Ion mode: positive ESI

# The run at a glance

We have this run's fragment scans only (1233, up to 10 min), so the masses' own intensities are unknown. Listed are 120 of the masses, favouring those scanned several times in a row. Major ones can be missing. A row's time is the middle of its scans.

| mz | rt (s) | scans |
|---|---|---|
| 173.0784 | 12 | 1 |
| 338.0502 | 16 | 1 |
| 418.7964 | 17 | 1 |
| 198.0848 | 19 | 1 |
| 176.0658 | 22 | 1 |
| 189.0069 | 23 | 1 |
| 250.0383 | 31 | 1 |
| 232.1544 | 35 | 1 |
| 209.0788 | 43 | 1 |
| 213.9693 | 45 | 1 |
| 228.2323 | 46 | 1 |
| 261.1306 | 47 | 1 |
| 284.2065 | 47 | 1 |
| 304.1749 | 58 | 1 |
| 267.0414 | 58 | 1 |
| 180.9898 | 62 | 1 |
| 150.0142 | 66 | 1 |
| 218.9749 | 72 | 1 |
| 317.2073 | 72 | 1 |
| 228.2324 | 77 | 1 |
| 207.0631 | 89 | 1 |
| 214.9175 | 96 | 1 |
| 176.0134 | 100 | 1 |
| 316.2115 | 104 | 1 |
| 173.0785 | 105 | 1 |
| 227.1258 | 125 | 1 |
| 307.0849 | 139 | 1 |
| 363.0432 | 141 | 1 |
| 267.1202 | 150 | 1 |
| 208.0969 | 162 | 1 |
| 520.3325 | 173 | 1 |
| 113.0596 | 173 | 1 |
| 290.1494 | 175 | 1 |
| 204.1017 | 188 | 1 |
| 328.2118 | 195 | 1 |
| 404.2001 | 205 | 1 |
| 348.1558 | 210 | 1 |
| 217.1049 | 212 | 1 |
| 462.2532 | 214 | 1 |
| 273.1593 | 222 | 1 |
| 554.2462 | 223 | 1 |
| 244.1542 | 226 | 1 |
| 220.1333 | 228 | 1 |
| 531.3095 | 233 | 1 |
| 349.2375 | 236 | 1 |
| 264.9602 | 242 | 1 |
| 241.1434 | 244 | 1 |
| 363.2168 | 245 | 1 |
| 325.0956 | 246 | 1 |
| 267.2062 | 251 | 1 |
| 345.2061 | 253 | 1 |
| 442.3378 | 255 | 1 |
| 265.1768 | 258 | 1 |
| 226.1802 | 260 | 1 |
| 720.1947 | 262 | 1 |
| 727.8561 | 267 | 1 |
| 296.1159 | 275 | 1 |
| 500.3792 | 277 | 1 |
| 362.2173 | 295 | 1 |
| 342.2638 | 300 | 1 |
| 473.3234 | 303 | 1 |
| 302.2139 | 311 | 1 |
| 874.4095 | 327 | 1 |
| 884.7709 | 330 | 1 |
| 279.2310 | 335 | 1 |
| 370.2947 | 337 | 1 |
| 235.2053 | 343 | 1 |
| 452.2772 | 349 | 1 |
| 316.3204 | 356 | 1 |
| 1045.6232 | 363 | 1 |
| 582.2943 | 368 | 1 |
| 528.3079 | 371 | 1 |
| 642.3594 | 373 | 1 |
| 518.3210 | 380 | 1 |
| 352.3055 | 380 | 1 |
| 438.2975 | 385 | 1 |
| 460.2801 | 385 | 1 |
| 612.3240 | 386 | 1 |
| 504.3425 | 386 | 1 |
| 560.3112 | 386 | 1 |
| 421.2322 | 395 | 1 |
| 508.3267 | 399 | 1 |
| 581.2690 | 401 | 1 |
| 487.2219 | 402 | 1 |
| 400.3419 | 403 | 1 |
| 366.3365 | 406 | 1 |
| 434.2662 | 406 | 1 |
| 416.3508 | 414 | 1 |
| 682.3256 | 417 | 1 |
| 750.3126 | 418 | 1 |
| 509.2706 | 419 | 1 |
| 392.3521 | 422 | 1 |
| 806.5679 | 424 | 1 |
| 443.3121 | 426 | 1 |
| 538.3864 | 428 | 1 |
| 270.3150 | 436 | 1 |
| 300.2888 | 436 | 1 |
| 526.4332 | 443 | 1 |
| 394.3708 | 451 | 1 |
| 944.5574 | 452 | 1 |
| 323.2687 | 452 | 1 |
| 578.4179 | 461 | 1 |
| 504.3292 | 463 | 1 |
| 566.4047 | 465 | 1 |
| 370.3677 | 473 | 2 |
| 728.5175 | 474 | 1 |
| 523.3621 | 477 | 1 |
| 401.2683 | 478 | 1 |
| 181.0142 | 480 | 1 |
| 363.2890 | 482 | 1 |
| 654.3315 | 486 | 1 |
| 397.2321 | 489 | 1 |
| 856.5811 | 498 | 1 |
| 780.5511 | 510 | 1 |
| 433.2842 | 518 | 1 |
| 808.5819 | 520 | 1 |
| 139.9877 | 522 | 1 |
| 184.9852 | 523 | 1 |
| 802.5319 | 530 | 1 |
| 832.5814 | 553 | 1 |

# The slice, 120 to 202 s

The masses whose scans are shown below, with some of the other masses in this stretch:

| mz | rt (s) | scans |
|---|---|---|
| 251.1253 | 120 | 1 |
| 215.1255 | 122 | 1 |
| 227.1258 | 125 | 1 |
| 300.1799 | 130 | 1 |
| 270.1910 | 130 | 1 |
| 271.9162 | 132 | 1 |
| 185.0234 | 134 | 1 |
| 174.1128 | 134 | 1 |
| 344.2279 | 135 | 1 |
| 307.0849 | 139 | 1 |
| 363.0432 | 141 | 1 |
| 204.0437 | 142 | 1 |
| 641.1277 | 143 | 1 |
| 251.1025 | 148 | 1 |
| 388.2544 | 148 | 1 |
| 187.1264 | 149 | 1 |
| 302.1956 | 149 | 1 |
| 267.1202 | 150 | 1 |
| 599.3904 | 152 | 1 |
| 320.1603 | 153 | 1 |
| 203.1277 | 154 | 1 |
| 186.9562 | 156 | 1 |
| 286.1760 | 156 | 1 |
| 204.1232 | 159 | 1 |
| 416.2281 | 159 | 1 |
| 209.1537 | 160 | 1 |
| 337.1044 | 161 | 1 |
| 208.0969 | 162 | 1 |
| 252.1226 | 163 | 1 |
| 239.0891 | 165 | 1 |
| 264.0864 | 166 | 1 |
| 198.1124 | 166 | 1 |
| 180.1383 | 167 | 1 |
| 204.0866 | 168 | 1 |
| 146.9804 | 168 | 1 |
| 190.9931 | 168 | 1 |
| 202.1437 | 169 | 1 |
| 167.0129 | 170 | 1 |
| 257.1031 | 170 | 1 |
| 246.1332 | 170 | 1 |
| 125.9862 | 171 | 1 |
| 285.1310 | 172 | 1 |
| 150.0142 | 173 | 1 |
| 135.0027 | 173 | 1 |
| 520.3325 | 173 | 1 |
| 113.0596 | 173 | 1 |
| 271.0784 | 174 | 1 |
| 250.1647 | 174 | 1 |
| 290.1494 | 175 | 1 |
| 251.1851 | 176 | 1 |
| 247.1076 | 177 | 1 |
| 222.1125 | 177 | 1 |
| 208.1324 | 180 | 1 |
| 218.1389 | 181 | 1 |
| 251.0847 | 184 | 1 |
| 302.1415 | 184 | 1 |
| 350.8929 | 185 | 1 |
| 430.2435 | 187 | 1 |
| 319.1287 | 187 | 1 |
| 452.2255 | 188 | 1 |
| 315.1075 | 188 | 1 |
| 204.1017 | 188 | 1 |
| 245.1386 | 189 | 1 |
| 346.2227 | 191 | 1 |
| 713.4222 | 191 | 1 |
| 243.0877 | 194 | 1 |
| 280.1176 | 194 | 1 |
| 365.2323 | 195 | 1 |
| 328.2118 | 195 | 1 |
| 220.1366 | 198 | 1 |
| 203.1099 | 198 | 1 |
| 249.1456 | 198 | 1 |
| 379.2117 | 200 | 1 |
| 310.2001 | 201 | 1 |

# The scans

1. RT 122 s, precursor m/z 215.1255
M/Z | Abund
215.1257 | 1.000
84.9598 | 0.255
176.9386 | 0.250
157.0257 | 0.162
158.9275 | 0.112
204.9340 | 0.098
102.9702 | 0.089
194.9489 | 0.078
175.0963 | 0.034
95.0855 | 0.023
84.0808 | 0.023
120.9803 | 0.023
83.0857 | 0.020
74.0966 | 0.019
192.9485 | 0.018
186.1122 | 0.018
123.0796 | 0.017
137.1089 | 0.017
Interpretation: Likely inorganic or metal-containing ion. This scan alone may not settle the call. (p = 0.78)

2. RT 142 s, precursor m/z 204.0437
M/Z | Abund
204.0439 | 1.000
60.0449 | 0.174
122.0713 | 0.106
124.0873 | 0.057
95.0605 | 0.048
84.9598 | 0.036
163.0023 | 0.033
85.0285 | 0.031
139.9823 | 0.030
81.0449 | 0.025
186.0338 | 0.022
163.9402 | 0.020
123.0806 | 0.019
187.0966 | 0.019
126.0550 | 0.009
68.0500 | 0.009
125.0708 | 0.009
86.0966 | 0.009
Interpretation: Tentative composition C6H10N3O3S+. This scan alone may not settle the call. (p = 0.69).
Peaks:
  m/z 204.0439 C6H10N3O3S+ precursor
  m/z 186.0338 C6H8N3O2S+ (loss of H2O)
  m/z 126.0550 C6H8NO2+ (loss of H2N2OS)
  m/z 125.0708 C6H9N2O+ (loss of HNO2S)
  m/z 124.0873 C6H10N3+ (loss of SO3)
  m/z 122.0713 C6H8N3+ (loss of H2O3S)
  m/z 95.0605 C5H7N2+
  m/z 85.0285 C4H5O2+
  m/z 81.0449 C4H5N2+
  m/z 68.0500 C4H6N+
  m/z 60.0449 C2H6NO+

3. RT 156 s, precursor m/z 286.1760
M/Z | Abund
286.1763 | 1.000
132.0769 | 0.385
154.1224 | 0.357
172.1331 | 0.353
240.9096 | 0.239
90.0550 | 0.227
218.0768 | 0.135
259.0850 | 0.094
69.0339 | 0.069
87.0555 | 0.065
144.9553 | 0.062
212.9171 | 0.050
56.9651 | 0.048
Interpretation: Tentative composition C13H24N3O4+. This ion alone may not settle the call. (p = 0.66).
Peaks:
  m/z 286.1763 C13H24N3O4+ precursor
  m/z 172.1331 C9H18NO2+
  m/z 154.1224 C9H16NO+
  m/z 132.0769 C4H10N3O2+
  m/z 90.0550 C3H8NO2+
  m/z 87.0555 C3H7N2O+
  m/z 69.0339 C4H5O+

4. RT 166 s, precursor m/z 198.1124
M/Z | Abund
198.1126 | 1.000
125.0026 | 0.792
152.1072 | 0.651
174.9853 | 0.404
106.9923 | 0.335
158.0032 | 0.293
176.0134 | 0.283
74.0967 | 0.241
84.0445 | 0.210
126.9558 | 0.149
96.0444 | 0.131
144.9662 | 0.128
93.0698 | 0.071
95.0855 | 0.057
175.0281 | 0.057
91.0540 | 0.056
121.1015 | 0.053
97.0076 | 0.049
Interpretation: Tentative composition C10H16NO3+. Some main peaks are unassigned, so the spectrum may be mixed.

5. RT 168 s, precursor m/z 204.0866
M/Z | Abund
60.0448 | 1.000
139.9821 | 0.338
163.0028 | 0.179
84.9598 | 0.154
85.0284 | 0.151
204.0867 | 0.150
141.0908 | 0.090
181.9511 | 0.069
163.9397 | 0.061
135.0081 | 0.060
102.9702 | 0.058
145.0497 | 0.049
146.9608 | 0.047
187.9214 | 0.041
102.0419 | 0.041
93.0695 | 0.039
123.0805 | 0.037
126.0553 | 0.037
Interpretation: Tentative composition C8H14NO5+. This scan alone may not settle the call. (p = 0.80).
Peaks:
  m/z 204.0867 C8H14NO5+ precursor
  m/z 145.0497 C6H9O4+ (loss of C2H5NO)
  m/z 85.0284 C4H5O2+
  m/z 60.0448 C2H6NO+

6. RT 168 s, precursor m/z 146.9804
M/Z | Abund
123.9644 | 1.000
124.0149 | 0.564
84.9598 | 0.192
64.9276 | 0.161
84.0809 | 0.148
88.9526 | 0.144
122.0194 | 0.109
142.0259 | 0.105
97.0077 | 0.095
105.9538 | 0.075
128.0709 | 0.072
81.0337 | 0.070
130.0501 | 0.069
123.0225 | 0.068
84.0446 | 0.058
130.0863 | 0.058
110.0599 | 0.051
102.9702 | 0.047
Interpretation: Unassigned.

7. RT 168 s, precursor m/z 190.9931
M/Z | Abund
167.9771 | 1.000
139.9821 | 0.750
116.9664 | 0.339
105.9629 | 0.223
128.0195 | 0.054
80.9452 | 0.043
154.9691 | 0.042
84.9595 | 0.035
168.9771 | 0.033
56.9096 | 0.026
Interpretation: Likely inorganic or metal-containing ion. (p = 0.80)

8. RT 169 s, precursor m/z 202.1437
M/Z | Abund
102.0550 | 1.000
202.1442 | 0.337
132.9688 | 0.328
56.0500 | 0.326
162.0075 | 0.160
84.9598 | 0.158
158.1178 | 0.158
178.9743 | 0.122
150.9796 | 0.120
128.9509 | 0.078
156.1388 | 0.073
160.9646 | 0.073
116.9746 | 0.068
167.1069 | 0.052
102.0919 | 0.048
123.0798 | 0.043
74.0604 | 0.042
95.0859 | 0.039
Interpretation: C10H20NO3+; most likely C10H19NO3 as [M+H]+. No structure assigned. (p = 0.85). Likely class: Carboxylic acids and derivatives.
Peaks:
  m/z 202.1442 C10H20NO3+ precursor
  m/z 167.1069 C10H15O2+ (loss of H2O + NH3)
  m/z 158.1178 C8H16NO2+ (loss of C2H4O)
  m/z 156.1388 C9H18NO+ (loss of CH2O2)
  m/z 123.0798 C8H11O+
  m/z 102.0919 C5H12NO+
  m/z 102.0550 C4H8NO2+
  m/z 74.0604 C3H8NO+
  m/z 56.0500 C3H6N+
Structure candidates for C10H19NO3 [M+H]+, most likely first:
  0.38 N-(5-Methyl-3-oxohexyl)alanine, CC(C)CC(=O)CCNC(C)C(=O)O
  0.20 2-(cyclohexylamino)-3-hydroxybutanoic acid, CC(O)C(NC1CCCCC1)C(=O)O
  0.42 other

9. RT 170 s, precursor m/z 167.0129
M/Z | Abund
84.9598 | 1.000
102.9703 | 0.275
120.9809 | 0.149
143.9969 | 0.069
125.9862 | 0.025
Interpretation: Likely inorganic or metal-containing ion. (p = 0.80)

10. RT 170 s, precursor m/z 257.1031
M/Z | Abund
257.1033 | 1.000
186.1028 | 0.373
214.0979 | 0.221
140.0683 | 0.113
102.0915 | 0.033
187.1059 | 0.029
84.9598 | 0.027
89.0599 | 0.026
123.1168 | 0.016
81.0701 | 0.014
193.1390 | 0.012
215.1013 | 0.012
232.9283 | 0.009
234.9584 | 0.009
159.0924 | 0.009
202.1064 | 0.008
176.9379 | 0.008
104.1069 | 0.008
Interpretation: [M+H]+ of C13H12N4O2, probably Lumiflavin, Cc1cc2nc3c(O)nc(=O)nc-3n(C)c2cc1C. (p = 0.80). Likely class: Pteridines and derivatives.
Peaks:
  m/z 257.1033 C13H13N4O2+ precursor
  m/z 214.0979 C12H12N3O+ (loss of HNCO)
  m/z 186.1028 C11H12N3+ (loss of C2HNO2)
  m/z 140.0683 C5H8N4O+•
Structure candidates for C13H12N4O2 [M+H]+, most likely first:
  0.80 Lumiflavin, Cc1cc2nc3c(O)nc(=O)nc-3n(C)c2cc1C
  0.20 other

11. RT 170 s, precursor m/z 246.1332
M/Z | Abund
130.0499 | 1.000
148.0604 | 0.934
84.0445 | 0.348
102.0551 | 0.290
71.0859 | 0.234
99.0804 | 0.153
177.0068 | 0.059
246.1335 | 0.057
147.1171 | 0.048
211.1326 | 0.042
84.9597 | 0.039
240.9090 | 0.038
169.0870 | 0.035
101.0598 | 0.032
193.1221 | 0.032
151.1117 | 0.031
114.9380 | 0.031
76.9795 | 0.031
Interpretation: Tentatively Glu-C6:0, CCCCCC(=O)NC(CCC(=O)O)C(=O)O (C11H19NO5, [M+H]+). (p = 0.51). Likely class: Carboxylic acids and derivatives.
Peaks:
  m/z 246.1335 C11H20NO5+ precursor
  m/z 148.0604 C5H10NO4+ (loss of C6H10O)
  m/z 130.0499 C5H8NO3+
  m/z 102.0551 C4H8NO2+
  m/z 99.0804 C6H11O+
  m/z 84.0445 C4H6NO+
  m/z 71.0859 C5H11+
Structure candidates for C11H19NO5 [M+H]+, most likely first:
  0.51 Glu-C6:0, CCCCCC(=O)NC(CCC(=O)O)C(=O)O
  0.04 2-(3-methylpentanoylamino)pentanedioic acid, CCC(C)CC(=O)NC(CCC(=O)O)C(=O)O
  0.45 other

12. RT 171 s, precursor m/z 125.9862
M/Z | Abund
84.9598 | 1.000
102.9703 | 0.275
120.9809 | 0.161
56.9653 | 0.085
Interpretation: Probably not a sample metabolite as such: calcium adduct ion, CaC3H4NO2+. (p = 0.65)

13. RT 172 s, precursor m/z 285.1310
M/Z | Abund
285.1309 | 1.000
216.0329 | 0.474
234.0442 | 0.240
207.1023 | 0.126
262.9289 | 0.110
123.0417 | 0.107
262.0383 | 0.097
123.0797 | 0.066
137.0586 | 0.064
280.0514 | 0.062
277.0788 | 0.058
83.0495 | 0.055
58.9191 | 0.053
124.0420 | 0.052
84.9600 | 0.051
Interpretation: Tentative composition C12H22NaO6+. This ion alone may not settle the call.

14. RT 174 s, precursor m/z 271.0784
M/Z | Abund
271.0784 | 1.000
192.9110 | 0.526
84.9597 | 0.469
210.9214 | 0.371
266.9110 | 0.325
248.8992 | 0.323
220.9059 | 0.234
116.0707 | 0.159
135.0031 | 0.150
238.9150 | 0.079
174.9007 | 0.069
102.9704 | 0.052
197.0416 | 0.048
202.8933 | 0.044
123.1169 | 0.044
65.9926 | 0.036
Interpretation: Low-mass fragments fit 116.0707 C5H10NO2+.

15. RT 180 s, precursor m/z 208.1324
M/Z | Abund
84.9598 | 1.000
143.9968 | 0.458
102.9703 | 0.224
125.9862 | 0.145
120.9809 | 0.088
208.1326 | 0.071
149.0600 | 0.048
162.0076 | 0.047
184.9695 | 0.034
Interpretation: Tentative composition C12H18NO2+. Some main peaks are unassigned, so the spectrum may be mixed.

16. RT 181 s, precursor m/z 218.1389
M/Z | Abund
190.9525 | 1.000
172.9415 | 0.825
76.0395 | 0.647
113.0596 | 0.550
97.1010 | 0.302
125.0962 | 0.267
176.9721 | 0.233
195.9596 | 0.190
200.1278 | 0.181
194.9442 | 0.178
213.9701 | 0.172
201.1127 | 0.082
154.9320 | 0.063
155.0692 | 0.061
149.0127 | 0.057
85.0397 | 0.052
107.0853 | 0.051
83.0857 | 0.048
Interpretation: Composition C10H20NO4+; not identified further. Some main peaks are unassigned, so the spectrum may be mixed.

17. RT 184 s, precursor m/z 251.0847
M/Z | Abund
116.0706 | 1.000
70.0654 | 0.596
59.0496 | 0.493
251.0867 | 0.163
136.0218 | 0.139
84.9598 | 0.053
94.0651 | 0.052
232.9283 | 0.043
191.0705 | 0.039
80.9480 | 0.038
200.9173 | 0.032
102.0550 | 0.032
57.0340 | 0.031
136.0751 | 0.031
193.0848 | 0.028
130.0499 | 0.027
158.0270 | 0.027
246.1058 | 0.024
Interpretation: Tentatively 1-(phenylcarbamothioyl)pyrrolidine-2-carboxylic acid, O=C(O)C1CCCN1C(=S)Nc1ccccc1 (C12H14N2O2S, [M+H]+). (p = 0.68). Likely class: Carboxylic acids and derivatives.
Peaks:
  m/z 251.0867 C12H15N2O2S+ precursor
  m/z 136.0218 C7H6NS+
  m/z 116.0706 C5H10NO2+
  m/z 94.0651 C6H8N+
  m/z 70.0654 C4H8N+
  m/z 59.0496 C3H7O+
Structure candidates for C12H14N2O2S [M+H]+, most likely first:
  0.68 1-(phenylcarbamothioyl)pyrrolidine-2-carboxylic acid, O=C(O)C1CCCN1C(=S)Nc1ccccc1
  0.32 other

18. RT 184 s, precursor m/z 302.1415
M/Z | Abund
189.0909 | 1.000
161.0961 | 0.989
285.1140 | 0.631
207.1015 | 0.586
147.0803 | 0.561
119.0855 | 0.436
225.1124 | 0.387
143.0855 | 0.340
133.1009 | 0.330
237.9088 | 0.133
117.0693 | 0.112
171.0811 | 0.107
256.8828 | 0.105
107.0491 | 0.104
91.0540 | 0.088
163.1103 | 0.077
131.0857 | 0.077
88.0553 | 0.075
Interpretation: C14H24NO4S+; most likely C14H20O4S as [M+NH4]+. No structure assigned. (p = 0.88).
Peaks:
  m/z 225.1124 C12H17O4+ (loss of C2H7NS)
  m/z 207.1015 C12H15O3+
  m/z 189.0909 C12H13O2+
  m/z 171.0811 C12H11O+
  m/z 161.0961 C11H13O+
  m/z 147.0803 C10H11O+
  m/z 143.0855 C11H11+
  m/z 133.1009 C10H13+
  m/z 131.0857 C10H11+
  m/z 119.0855 C9H11+
  m/z 117.0693 C9H9+
  m/z 107.0491 C7H7O+
  m/z 91.0540 C7H7+

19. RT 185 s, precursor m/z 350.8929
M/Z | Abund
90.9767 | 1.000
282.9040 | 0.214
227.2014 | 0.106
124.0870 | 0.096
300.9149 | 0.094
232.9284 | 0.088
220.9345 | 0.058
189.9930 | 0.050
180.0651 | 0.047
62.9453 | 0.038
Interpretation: Likely inorganic or metal-containing ion. (p = 0.80)

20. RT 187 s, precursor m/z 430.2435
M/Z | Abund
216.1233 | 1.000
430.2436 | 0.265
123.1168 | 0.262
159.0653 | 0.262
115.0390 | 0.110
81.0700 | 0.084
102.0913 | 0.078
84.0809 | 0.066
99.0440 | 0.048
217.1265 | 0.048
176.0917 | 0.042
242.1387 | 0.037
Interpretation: Composition C21H36NO8+; not identified further. (p = 0.99). Likely class: Carboxylic acids and derivatives.
Peaks:
  m/z 430.2436 C21H36NO8+ precursor
  m/z 216.1233 C10H18NO4+
  m/z 176.0917 C7H14NO4+
  m/z 159.0653 C7H11O4+
  m/z 123.1168 C9H15+
  m/z 115.0390 C5H7O3+
  m/z 102.0913 C5H12NO+
  m/z 99.0440 C5H7O2+
  m/z 84.0809 C5H10N+
  m/z 81.0700 C6H9+

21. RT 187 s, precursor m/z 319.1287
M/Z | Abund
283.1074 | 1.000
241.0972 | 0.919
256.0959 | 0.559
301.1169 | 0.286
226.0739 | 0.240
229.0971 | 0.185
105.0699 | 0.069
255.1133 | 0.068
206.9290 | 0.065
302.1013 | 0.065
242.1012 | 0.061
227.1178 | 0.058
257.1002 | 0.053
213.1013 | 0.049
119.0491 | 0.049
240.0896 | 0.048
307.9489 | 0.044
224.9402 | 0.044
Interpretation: C16H19N2O5+; most likely C16H18N2O5 as [M+H]+. No structure assigned. (p = 0.97).
Peaks:
  m/z 302.1013 C16H16NO5+ (loss of NH3)
  m/z 283.1074 C16H15N2O3+ (loss of 2 H2O)
  m/z 256.0959 C15H14NO3+ (loss of CH5NO2)
  m/z 255.1133 C15H15N2O2+ (loss of CH2O2 + H2O)
  m/z 241.0972 C14H13N2O2+ (loss of C2H6O3)
  m/z 229.0971 C13H13N2O2+ (loss of C3H6O3)
  m/z 227.1178 C14H15N2O+ (loss of C2H4O4)
  m/z 226.0739 C13H10N2O2+•
  m/z 213.1013 C13H13N2O+
  m/z 119.0491 C8H7O+
  m/z 105.0699 C8H9+
Structure candidates for C16H18N2O5 [M+H]+, most likely first:
  0.19 C=CC1=C(C)C(=O)NC1(O)C=C1NC(=O)C(CCC(=O)O)=C1C
  0.08 C=CC1=C(C)C(=O)NC1=CC1(O)NC(=O)C(CCC(=O)O)=C1C
  0.06 C=CC1=C(C)C(O)(C=C2NC(=O)C(CCC(=O)O)=C2C)NC1=O
  0.67 other

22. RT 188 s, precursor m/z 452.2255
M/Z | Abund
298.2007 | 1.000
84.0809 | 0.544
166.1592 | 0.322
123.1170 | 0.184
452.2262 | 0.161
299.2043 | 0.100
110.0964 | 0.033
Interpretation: Tentatively COC(=O)CCC(=O)OCCN1C(C)(C)CC(OC(=O)CCC(=O)OC)CC1(C)C (C21H35NO8, [M+Na]+). (p = 0.52).
Peaks:
  m/z 452.2262 C21H35NNaO8+ precursor
  m/z 298.2007 C16H28NO4+
  m/z 166.1592 C11H20N+
  m/z 123.1170 C9H15+
  m/z 84.0809 C5H10N+
Structure candidates for C21H35NO8 [M+Na]+, most likely first:
  0.52 COC(=O)CCC(=O)OCCN1C(C)(C)CC(OC(=O)CCC(=O)OC)CC1(C)C
  0.48 other

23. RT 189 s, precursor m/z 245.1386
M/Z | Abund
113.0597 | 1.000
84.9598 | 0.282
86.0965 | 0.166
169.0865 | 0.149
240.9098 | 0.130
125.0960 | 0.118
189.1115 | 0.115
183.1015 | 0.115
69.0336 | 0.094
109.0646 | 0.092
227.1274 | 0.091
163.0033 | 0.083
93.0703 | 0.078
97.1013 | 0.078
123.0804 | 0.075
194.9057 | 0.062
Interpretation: Low-mass fragments fit 169.0865 C9H13O3+, 125.0960 C8H13O+, 123.0804 C8H11O+, 113.0597 C6H9O2+, 109.0646 C7H9O+, 97.1013 C7H13+, 93.0703 C7H9+, 86.0965 C5H12N+, 69.0336 C4H5O+. Commonly read as 86.0965 (leucine or isoleucine immonium), though other structures fit.

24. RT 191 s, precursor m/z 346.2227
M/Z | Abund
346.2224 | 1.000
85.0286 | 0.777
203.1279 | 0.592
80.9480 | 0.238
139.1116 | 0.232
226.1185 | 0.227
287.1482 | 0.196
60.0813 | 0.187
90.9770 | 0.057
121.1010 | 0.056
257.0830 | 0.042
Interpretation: Lipid: CAR 10:1;O2 (C17H31NO6, [M+H]+).
Peaks:
  m/z 346.2224 C17H32NO6+ precursor
  m/z 287.1482 C14H23O6+ (loss of C3H9N)
  m/z 203.1279 C10H19O4+
  m/z 139.1116 C9H15O+
  m/z 121.1010 C9H13+
  m/z 85.0286 C4H5O2+
  m/z 60.0813 C3H10N+

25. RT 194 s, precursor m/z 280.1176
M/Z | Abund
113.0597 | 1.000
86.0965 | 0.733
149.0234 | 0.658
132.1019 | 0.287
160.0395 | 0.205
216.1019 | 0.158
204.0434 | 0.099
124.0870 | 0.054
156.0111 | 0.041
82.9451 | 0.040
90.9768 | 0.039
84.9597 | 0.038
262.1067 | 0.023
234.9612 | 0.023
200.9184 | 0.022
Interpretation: Tentatively 2-[[(1S)-1-carboxy-3-methylbutyl]carbamoyl]benzoic acid, CC(C)CC(NC(=O)c1ccccc1C(=O)O)C(=O)O or a related isomer (C14H17NO5, [M+H]+). (p = 0.62).
Peaks:
  m/z 216.1019 C13H14NO2+ (loss of CH2O2 + H2O)
  m/z 160.0395 C9H6NO2+
  m/z 149.0234 C8H5O3+
  m/z 132.1019 C6H14NO2+
  m/z 113.0597 C6H9O2+
  m/z 86.0965 C5H12N+

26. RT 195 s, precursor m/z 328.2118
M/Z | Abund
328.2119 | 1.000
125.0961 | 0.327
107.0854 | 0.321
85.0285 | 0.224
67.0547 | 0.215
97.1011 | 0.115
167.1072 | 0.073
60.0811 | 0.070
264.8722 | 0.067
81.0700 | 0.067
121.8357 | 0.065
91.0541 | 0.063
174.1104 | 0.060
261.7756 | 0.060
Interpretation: acylcarnitine; CAR 10:2;O; C17H29NO5; [M+H]+.
Peaks:
  m/z 328.2119 C17H30NO5+ precursor
  m/z 167.1072 C10H15O2+
  m/z 125.0961 C8H13O+
  m/z 107.0854 C8H11+
  m/z 97.1011 C7H13+
  m/z 91.0541 C7H7+
  m/z 85.0285 C4H5O2+
  m/z 81.0700 C6H9+
  m/z 67.0547 C5H7+
  m/z 60.0811 C3H10N+

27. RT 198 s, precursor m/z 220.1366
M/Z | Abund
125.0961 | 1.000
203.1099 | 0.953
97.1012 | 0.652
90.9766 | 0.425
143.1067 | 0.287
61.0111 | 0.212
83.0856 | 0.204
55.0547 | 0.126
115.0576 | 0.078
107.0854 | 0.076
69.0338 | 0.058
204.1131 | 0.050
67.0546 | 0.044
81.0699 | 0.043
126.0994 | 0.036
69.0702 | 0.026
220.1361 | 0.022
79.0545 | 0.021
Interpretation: Composition C10H22NO2S+; not identified further. (p = 0.96). Likely class: Lactones.
Peaks:
  m/z 220.1361 C10H22NO2S+ precursor
  m/z 203.1099 C10H19O2S+ (loss of NH3)
  m/z 143.1067 C8H15O2+ (loss of C2H7NS)
  m/z 125.0961 C8H13O+
  m/z 115.0576 C6H11S+
  m/z 107.0854 C8H11+
  m/z 97.1012 C7H13+
  m/z 83.0856 C6H11+
  m/z 81.0699 C6H9+
  m/z 69.0338 C4H5O+
  m/z 67.0546 C5H7+
  m/z 61.0111 C2H5S+
  m/z 55.0547 C4H7+

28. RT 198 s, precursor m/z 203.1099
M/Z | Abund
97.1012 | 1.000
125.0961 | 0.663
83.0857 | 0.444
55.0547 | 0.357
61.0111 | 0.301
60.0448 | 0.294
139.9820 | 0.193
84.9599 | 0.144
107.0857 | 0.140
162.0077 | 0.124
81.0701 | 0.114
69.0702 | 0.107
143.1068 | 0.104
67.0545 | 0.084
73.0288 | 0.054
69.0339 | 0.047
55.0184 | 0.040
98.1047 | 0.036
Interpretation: Composition C10H19O2S+; not identified further. (p = 0.98).
Peaks:
  m/z 143.1068 C8H15O2+ (loss of C2H4S)
  m/z 125.0961 C8H13O+ (loss of C2H6OS)
  m/z 107.0857 C8H11+
  m/z 97.1012 C7H13+
  m/z 83.0857 C6H11+
  m/z 81.0701 C6H9+
  m/z 73.0288 C3H5O2+
  m/z 69.0702 C5H9+
  m/z 69.0339 C4H5O+
  m/z 67.0545 C5H7+
  m/z 61.0111 C2H5S+
  m/z 55.0547 C4H7+

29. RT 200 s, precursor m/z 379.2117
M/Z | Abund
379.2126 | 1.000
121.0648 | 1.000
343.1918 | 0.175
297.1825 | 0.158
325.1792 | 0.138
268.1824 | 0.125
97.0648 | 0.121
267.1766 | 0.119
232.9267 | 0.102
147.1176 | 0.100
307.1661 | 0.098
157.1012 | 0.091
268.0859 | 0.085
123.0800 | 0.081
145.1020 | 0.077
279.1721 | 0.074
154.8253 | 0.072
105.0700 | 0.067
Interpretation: C21H31O6+; most likely C21H30O6 as [M+H]+. No structure assigned. (p = 0.94). Likely class: Steroids and steroid derivatives.
Peaks:
  m/z 379.2126 C21H31O6+ precursor
  m/z 343.1918 C21H27O4+ (loss of 2 H2O)
  m/z 325.1792 C21H25O3+ (loss of 3 H2O)
  m/z 268.1824 C19H24O+•
  m/z 157.1012 C12H13+
  m/z 147.1176 C11H15+
  m/z 145.1020 C11H13+
  m/z 123.0800 C8H11O+
  m/z 121.0648 C8H9O+
  m/z 105.0700 C8H9+
  m/z 97.0648 C6H9O+
Structure candidates for C21H30O6 [M+H]+, most likely first:
  0.14 CC12CCC(=O)C=C1CCC1C2C(O)CC2(C)C1CCC2(O)C(=O)C(O)O
  0.08 18-hydroxycortisol, CC12CCC(=O)C=C1CCC1C2C(O)CC2(CO)C1CCC2(O)C(=O)CO
  0.05 CC12CCC(=O)C=C1CC(O)C1C2C(O)CC2(C)C1CCC2(O)C(=O)CO
  0.05 CC12CCC(=O)C=C1CCC1C2C(O)CC23COC(O)(CO)C2(O)CCC13
  0.04 CC12CCC(=O)C=C1CCC1C2C(O)CC2(C)C(O)(C(=O)CO)CCC12O
  0.64 other

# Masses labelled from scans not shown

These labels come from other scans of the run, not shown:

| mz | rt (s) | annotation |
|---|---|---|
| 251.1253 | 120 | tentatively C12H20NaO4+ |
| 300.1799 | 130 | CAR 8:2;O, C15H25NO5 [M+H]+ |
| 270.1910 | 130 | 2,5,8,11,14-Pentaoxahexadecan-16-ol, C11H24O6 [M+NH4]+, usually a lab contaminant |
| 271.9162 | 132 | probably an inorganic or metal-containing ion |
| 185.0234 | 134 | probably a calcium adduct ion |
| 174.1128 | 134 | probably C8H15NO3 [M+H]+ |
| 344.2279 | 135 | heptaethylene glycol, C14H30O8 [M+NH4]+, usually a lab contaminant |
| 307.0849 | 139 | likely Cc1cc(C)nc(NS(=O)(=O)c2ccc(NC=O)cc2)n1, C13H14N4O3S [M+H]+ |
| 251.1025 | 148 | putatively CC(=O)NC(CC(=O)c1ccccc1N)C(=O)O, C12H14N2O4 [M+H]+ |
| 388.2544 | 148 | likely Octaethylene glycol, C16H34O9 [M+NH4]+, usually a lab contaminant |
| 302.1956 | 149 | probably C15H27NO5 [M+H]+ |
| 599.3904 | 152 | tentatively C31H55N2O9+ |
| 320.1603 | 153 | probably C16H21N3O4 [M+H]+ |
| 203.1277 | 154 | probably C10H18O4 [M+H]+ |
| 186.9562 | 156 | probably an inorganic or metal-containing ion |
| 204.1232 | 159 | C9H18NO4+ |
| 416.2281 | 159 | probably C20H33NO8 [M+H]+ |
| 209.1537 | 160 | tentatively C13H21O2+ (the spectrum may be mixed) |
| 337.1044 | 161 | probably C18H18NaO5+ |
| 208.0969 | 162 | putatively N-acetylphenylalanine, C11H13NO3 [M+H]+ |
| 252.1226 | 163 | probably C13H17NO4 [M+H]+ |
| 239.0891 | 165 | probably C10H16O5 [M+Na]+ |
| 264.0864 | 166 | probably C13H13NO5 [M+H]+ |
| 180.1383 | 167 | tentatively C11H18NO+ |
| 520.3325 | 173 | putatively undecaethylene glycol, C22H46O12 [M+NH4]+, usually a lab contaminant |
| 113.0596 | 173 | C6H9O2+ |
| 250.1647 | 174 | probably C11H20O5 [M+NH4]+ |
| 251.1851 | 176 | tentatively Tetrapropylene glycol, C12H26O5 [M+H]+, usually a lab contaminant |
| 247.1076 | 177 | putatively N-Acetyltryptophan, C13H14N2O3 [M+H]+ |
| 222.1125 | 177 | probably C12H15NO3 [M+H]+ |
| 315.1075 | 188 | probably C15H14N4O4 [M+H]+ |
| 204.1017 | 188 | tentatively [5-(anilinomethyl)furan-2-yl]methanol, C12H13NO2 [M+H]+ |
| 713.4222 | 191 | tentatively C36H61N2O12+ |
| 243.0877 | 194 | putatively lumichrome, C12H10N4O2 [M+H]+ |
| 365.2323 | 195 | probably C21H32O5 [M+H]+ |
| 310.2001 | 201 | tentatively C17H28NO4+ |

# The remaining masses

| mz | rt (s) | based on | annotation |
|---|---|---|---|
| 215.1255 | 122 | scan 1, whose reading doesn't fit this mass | unknown |
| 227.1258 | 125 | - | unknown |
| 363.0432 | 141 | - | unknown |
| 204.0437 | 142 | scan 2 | tentatively C6H10N3O3S+ |
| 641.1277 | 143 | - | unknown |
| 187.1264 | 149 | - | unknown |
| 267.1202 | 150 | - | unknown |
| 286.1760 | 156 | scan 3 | tentatively C13H24N3O4+ |
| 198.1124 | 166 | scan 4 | tentatively C10H16NO3+ (the spectrum may be mixed) |
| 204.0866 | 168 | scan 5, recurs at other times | tentatively C8H14NO5+ (perhaps background, or a peak's tail) |
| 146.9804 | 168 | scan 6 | unknown |
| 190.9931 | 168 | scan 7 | probably an inorganic or metal-containing ion |
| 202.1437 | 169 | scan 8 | probably C10H19NO3 [M+H]+ |
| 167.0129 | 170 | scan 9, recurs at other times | probably an inorganic or metal-containing ion (perhaps background, or a peak's tail) |
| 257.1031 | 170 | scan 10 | likely Lumiflavin, C13H12N4O2 [M+H]+ |
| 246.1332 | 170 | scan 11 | tentatively Glu-C6:0, C11H19NO5 [M+H]+ |
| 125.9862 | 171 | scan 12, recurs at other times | probably a calcium adduct ion (perhaps background, or a peak's tail) |
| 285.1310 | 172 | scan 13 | tentatively C12H22NaO6+ |
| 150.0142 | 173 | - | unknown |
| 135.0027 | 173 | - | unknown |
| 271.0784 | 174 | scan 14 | unknown |
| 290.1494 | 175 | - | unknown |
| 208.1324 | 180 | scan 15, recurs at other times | tentatively C12H18NO2+ (the spectrum may be mixed) (perhaps background, or a peak's tail) |
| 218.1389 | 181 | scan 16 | probably C10H20NO4+ (the spectrum may be mixed) |
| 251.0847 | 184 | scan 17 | tentatively 1-(phenylcarbamothioyl)pyrrolidine-2-carboxylic acid, C12H14N2O2S [M+H]+ |
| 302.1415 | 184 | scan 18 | probably C14H20O4S [M+NH4]+ |
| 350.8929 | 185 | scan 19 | probably an inorganic or metal-containing ion |
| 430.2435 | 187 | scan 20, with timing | probably [M+H]+ of the molecule that gives 452.2255 (C21H35NO8), usually a lab contaminant |
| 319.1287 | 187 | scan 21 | probably C16H18N2O5 [M+H]+ |
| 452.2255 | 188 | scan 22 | tentatively COC(=O)CCC(=O)OCCN1C(C)(C)CC(OC(=O)CCC(=O)OC)CC1(C)C, C21H35NO8 [M+Na]+, usually a lab contaminant |
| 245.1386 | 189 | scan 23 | unknown |
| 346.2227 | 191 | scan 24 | CAR 10:1;O2, C17H31NO6 [M+H]+ |
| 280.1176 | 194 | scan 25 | tentatively 2-[[(1S)-1-carboxy-3-methylbutyl]carbamoyl]benzoic acid or an isomer, C14H17NO5 [M+H]+ |
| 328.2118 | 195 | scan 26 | CAR 10:2;O, C17H29NO5 [M+H]+ |
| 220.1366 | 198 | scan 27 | C10H22NO2S+ |
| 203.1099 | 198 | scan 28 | C10H19O2S+ |
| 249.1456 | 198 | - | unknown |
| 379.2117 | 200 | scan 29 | probably C21H30O6 [M+H]+ |

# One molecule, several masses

- At 188 s, 2 masses probably come from one molecule, tentatively COC(=O)CCC(=O)OCCN1C(C)(C)CC(OC(=O)CCC(=O)OC)CC1(C)C (C21H35NO8), usually a lab contaminant: 452.2255 [M+Na]+ and 430.2435 [M+H]+.